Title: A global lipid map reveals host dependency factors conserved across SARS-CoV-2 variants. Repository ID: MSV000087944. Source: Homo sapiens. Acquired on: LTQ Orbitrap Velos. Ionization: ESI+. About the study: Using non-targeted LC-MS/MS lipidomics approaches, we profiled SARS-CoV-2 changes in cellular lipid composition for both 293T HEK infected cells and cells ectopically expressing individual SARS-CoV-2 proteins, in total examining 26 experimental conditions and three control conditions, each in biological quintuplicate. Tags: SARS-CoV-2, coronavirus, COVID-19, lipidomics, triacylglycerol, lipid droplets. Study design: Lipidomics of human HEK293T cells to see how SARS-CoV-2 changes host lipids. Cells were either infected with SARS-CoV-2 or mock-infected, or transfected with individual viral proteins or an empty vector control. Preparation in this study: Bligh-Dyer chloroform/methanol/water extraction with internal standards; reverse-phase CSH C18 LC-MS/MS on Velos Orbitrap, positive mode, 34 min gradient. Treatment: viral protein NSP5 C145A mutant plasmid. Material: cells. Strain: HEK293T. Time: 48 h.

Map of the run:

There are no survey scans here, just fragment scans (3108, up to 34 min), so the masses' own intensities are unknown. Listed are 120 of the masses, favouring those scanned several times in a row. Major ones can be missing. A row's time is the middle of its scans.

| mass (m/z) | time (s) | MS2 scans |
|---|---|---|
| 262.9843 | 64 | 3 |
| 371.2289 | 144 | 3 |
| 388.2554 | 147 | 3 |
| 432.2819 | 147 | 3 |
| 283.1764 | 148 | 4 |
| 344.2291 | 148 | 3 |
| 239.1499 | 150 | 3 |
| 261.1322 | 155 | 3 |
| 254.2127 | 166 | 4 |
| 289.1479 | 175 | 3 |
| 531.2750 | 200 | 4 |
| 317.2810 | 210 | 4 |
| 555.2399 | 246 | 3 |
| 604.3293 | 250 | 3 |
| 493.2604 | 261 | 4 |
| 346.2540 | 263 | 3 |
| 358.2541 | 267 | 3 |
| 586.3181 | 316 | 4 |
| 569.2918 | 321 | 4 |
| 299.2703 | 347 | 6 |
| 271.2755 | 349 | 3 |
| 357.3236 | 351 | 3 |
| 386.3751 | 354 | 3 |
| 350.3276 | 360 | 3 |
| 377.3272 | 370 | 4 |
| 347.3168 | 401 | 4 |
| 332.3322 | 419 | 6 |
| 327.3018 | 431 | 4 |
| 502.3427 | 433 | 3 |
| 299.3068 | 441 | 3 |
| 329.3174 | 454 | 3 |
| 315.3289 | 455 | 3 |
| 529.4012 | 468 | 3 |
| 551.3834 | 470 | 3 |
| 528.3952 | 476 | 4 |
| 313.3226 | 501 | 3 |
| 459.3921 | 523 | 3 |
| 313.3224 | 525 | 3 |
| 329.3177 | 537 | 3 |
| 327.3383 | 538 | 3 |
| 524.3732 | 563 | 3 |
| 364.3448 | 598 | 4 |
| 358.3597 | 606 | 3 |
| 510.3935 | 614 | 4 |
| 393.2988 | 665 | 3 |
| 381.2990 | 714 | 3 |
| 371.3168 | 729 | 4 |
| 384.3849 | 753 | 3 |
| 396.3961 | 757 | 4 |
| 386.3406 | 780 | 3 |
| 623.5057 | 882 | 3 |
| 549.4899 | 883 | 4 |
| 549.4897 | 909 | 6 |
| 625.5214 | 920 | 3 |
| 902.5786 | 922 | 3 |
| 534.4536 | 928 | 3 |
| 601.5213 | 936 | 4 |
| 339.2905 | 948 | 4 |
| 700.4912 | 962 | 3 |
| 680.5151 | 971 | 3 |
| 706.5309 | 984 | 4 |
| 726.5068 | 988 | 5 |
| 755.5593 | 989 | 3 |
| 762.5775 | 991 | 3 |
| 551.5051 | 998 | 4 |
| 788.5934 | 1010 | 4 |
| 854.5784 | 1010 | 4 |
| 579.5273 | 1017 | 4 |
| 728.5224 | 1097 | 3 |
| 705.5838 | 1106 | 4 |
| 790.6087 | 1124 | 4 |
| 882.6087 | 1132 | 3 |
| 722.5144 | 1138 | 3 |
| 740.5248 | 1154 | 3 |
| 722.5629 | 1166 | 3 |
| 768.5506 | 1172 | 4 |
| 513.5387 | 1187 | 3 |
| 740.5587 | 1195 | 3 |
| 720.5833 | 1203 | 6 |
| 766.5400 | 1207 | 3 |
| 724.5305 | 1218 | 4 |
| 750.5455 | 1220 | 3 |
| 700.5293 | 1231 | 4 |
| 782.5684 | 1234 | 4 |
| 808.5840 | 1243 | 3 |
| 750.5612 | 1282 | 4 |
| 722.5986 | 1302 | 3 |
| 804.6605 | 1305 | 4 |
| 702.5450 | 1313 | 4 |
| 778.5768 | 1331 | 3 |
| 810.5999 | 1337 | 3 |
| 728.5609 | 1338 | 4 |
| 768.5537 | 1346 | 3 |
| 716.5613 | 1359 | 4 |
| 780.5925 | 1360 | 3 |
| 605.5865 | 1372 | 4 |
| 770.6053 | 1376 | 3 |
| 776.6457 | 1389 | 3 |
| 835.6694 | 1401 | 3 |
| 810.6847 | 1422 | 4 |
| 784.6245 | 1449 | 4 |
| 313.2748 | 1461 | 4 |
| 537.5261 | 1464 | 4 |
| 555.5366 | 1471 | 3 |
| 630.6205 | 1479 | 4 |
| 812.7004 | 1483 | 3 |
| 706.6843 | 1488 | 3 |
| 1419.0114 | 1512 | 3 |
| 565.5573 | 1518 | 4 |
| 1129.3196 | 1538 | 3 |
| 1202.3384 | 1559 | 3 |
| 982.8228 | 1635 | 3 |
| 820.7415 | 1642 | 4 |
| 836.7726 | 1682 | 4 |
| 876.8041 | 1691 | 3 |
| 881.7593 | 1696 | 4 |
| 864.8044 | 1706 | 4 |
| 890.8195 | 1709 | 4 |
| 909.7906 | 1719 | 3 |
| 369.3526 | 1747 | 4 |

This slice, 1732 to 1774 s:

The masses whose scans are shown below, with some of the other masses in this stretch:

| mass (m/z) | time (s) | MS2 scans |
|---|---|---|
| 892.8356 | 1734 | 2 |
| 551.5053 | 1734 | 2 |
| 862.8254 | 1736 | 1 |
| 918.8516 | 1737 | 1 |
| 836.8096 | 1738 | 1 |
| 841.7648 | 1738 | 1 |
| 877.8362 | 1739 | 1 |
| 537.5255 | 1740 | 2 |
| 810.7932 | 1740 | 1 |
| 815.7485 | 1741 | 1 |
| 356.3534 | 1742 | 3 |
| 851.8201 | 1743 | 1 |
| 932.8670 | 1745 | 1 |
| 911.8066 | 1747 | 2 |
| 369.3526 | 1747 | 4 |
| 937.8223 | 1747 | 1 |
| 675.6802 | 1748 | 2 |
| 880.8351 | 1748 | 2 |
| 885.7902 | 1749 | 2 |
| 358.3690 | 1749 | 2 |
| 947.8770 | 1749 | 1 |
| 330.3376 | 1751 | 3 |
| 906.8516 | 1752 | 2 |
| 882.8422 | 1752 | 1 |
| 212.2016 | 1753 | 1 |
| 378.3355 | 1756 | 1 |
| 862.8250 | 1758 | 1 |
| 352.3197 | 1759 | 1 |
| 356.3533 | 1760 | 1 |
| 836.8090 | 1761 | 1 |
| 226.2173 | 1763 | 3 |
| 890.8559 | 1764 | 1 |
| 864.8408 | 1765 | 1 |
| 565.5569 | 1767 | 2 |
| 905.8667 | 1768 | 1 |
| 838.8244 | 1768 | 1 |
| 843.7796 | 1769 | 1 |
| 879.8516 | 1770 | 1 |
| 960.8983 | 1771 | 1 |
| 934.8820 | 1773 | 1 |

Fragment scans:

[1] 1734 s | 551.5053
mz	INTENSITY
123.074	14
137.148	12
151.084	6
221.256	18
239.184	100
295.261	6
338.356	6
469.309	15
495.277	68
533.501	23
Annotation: Best ion formula, uncertain: C35H67O4+. A better scan would help confirm this.

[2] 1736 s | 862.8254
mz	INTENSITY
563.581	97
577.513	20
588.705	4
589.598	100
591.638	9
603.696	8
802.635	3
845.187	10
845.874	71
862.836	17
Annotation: Best ion formula, uncertain: C55H108NO5+. A better scan would help confirm this.

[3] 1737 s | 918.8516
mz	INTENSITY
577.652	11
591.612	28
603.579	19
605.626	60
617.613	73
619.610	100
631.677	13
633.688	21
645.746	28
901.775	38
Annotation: Best ion formula, uncertain: C58H112NO6+.

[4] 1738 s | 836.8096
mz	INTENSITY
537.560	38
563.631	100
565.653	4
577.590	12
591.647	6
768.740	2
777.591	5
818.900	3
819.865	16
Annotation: The ion is C53H106NO5+. A better scan would help confirm this.

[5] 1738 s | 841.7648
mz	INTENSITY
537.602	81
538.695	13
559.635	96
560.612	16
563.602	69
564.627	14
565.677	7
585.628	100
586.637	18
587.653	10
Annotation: Best ion formula, uncertain: C53H102NaO5+. Another ion of the same compound would help confirm this.

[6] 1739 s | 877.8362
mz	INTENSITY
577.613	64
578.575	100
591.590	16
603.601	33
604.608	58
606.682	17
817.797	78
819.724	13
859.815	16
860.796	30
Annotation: Best ion formula, uncertain: C55H109N2O5+. A better scan would help confirm this.

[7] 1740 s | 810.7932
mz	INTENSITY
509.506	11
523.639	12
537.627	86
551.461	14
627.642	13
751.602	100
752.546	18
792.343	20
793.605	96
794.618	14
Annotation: Best ion formula, uncertain: C51H104NO5+. A better scan would help confirm this. Much of the strong signal is not assigned to this ion.

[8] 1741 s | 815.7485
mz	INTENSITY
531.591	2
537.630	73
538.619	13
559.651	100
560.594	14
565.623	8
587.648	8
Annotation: Best ion formula, uncertain: C51H100NaO5+. Another ion of the same compound would help confirm this.

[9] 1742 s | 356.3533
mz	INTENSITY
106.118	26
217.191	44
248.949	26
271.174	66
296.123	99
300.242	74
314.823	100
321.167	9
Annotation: The ion is C22H46NO2+. Much of the strong signal is not assigned to this ion.

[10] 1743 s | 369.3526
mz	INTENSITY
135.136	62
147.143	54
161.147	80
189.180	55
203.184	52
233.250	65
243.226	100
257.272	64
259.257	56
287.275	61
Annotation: The ion is C27H45+. A better scan would help confirm this. Much of the strong signal is not assigned to this ion.

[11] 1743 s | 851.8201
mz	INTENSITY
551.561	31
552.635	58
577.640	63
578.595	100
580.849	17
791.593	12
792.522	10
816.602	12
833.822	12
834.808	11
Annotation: Best ion formula, uncertain: C53H107N2O5+. A better scan would help confirm this.

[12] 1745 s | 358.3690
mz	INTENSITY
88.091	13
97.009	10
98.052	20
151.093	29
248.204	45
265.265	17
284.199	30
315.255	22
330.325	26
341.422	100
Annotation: Best ion formula, uncertain: C22H48NO2+.

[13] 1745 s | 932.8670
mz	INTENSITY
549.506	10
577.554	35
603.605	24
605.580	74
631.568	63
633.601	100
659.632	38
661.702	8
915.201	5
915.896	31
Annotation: Best ion formula, uncertain: C59H114NO6+.

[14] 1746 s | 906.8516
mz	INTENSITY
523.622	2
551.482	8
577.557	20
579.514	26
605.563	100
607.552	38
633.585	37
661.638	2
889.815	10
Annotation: The ion is C57H112NO6+.

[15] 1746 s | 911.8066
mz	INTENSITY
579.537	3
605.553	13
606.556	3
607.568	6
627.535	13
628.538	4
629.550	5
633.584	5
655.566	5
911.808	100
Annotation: Ion C57H108NaO6+, likely [M+Na]+ of C57H108O6; structure open.
Peak assignments: 911.808 = C57H108NaO6+ (precursor); 655.566 = C41H76NaO4+; 633.584 = C41H77O4+; 629.550 = C39H74NaO4+; 627.535 = C39H72NaO4+; 607.568 = C39H75O4+; 605.553 = C39H73O4+; 579.537 = C37H71O4+

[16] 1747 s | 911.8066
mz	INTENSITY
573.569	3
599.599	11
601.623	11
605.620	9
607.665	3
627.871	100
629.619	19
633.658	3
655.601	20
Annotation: The ion is C57H108NaO6+. A better scan would help confirm this.

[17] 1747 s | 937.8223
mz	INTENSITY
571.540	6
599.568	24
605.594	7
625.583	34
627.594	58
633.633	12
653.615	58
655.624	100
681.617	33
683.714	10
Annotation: The ion is C59H110NaO6+. A better scan would help confirm this.

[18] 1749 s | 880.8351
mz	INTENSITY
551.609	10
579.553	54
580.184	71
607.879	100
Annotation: Best ion formula, uncertain: C55H110NO6+. Much of the strong signal is not assigned to this ion.

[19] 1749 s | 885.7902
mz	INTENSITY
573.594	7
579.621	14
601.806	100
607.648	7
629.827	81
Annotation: The ion is C55H106NaO6+. A better scan would help confirm this. Much of the strong signal is not assigned to this ion.

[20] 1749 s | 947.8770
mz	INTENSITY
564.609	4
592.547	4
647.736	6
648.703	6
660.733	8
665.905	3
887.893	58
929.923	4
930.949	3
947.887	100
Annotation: Best ion formula, uncertain: C59H115N2O6+. Another ion of the same compound would help confirm this.
Peak assignments: 947.887 = C59H115N2O6+ (precursor); 648.703 = C44H90NO+; 564.609 = C38H78NO+

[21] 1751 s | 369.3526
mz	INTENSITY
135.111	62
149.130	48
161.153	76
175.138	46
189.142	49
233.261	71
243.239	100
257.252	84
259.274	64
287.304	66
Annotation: The ion is C27H45+. A better scan would help confirm this. Much of the strong signal is not assigned to this ion.

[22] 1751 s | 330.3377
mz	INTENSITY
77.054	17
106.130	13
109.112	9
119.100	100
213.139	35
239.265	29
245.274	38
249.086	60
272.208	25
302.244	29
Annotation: Best ion formula, uncertain: C20H44NO2+. Much of the strong signal is not assigned to this ion.

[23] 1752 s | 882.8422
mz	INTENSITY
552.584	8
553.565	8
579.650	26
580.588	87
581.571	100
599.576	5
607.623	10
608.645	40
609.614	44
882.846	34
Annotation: Best ion formula, uncertain: C55H110NO6+. The selected precursor is its M+2 isotope peak.

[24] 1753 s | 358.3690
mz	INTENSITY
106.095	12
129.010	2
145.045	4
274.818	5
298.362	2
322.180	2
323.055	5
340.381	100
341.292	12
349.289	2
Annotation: Best ion formula, uncertain: C22H48NO2+. A better scan would help confirm this.

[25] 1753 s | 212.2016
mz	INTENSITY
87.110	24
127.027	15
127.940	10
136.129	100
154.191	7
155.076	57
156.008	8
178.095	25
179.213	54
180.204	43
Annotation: Best ion formula, uncertain: C13H26NO+. Much of the strong signal is not assigned to this ion.

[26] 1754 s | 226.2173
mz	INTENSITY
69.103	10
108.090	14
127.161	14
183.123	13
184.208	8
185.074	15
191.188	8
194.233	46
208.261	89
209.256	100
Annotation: Best ion formula, uncertain: C14H28NO+. A better scan would help confirm this. Much of the strong signal is not assigned to this ion.

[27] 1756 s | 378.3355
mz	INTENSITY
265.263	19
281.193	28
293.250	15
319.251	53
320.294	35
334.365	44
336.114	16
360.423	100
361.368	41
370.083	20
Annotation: The ion is C22H45NNaO2+. Another ion of the same compound would help confirm this. Much of the strong signal is not assigned to this ion.

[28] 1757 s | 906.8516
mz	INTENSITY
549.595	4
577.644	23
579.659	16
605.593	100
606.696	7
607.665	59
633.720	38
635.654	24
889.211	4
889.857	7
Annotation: Elutes with scan 15, and together they fit one molecule, C57H108O6, as [M+Na]+ there and [M+NH4]+ here. The ion is then C57H112NO6+.

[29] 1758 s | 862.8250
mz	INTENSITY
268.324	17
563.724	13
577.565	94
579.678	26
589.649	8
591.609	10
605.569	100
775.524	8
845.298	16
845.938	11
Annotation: Best ion formula, uncertain: C55H108NO5+. A better scan would help confirm this.

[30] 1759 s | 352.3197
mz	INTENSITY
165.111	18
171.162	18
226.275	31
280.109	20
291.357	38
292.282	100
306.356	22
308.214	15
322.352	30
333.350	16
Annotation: Best ion formula, uncertain: C20H43NNaO2+. Another ion of the same compound would help confirm this. Much of the strong signal is not assigned to this ion.

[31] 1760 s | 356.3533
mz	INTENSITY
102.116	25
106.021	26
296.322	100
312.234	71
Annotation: The ion is C22H46NO2+. Much of the strong signal is not assigned to this ion.

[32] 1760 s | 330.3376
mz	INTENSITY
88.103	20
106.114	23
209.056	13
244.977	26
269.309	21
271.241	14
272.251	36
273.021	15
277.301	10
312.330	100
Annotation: Best ion formula, uncertain: C20H44NO2+. Much of the strong signal is not assigned to this ion.

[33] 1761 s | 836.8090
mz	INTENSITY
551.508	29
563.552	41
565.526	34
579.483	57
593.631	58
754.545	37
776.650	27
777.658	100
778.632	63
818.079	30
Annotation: Best ion formula, uncertain: C53H106NO5+.

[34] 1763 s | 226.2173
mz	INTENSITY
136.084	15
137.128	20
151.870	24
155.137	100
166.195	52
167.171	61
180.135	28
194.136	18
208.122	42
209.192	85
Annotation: Best ion formula, uncertain: C14H28NO+. A better scan would help confirm this. Much of the strong signal is not assigned to this ion.

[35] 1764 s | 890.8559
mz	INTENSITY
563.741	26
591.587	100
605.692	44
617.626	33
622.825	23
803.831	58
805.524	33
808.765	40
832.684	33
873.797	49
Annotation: Best ion formula, uncertain: C57H112NO5+.

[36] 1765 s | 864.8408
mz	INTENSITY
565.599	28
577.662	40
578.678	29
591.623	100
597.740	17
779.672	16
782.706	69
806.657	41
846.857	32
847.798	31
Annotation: Best ion formula, uncertain: C55H110NO5+. A better scan would help confirm this.

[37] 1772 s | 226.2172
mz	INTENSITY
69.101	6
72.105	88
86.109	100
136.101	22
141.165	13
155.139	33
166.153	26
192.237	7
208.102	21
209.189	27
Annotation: Best ion formula, uncertain: C14H28NO+. Much of the strong signal is not assigned to this ion.

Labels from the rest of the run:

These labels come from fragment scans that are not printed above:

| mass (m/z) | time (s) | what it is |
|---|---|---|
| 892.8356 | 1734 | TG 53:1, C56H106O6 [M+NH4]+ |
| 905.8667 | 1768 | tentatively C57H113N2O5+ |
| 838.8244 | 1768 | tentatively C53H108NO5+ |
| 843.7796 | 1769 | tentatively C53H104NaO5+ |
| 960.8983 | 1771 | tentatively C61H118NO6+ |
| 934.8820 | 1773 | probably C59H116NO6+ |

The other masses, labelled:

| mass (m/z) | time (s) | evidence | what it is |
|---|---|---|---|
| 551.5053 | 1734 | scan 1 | tentatively C35H67O4+ |
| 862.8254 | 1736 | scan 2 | tentatively C55H108NO5+ |
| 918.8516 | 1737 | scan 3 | tentatively C58H112NO6+ |
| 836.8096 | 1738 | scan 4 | probably C53H106NO5+ |
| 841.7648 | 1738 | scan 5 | tentatively C53H102NaO5+ |
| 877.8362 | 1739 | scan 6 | tentatively C55H109N2O5+ |
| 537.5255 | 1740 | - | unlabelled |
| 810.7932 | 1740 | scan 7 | tentatively C51H104NO5+ (the spectrum may be mixed) |
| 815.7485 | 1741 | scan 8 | tentatively C51H100NaO5+ |
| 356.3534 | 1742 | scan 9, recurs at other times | probably C22H46NO2+ (the spectrum may be mixed) (perhaps background, or a peak's tail) |
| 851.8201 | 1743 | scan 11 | tentatively C53H107N2O5+ |
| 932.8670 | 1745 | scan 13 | tentatively C59H114NO6+ |
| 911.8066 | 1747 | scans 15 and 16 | probably C57H108O6 [M+Na]+ |
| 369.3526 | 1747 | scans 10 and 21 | probably C27H45+ (the spectrum may be mixed) |
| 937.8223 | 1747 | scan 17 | probably C59H110NaO6+ |
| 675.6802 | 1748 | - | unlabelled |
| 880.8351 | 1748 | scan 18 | tentatively C55H110NO6+ (the spectrum may be mixed) |
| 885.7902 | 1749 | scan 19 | probably C55H106NaO6+ (the spectrum may be mixed) |
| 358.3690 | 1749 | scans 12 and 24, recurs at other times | tentatively C22H48NO2+ (perhaps background, or a peak's tail) |
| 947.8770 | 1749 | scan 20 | tentatively C59H115N2O6+ |
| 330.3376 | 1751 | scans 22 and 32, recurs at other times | tentatively C20H44NO2+ (the spectrum may be mixed) (perhaps background, or a peak's tail) |
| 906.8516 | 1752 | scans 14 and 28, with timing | probably [M+NH4]+ of the molecule that gives 911.8066 (C57H108O6) |
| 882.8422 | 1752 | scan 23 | perhaps an isotope peak of C55H110NO6+ |
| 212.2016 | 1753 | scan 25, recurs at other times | tentatively C13H26NO+ (the spectrum may be mixed) (perhaps background, or a peak's tail) |
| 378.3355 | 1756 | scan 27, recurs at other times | probably C22H45NNaO2+ (the spectrum may be mixed) (perhaps background, or a peak's tail) |
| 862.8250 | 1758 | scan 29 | tentatively C55H108NO5+ |
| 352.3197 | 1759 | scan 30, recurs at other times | tentatively C20H43NNaO2+ (the spectrum may be mixed) (perhaps background, or a peak's tail) |
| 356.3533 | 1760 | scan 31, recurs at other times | probably C22H46NO2+ (the spectrum may be mixed) (perhaps background, or a peak's tail) |
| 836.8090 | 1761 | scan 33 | tentatively C53H106NO5+ |
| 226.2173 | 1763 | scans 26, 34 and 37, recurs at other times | tentatively C14H28NO+ (the spectrum may be mixed) (perhaps background, or a peak's tail) |
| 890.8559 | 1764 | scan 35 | tentatively C57H112NO5+ |
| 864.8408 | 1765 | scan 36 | tentatively C55H110NO5+ |
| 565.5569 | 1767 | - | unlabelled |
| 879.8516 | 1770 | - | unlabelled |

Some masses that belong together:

- At 1747 s, 2 masses probably come from one molecule, C57H108O6: 911.8066 [M+Na]+ and 906.8516 [M+NH4]+.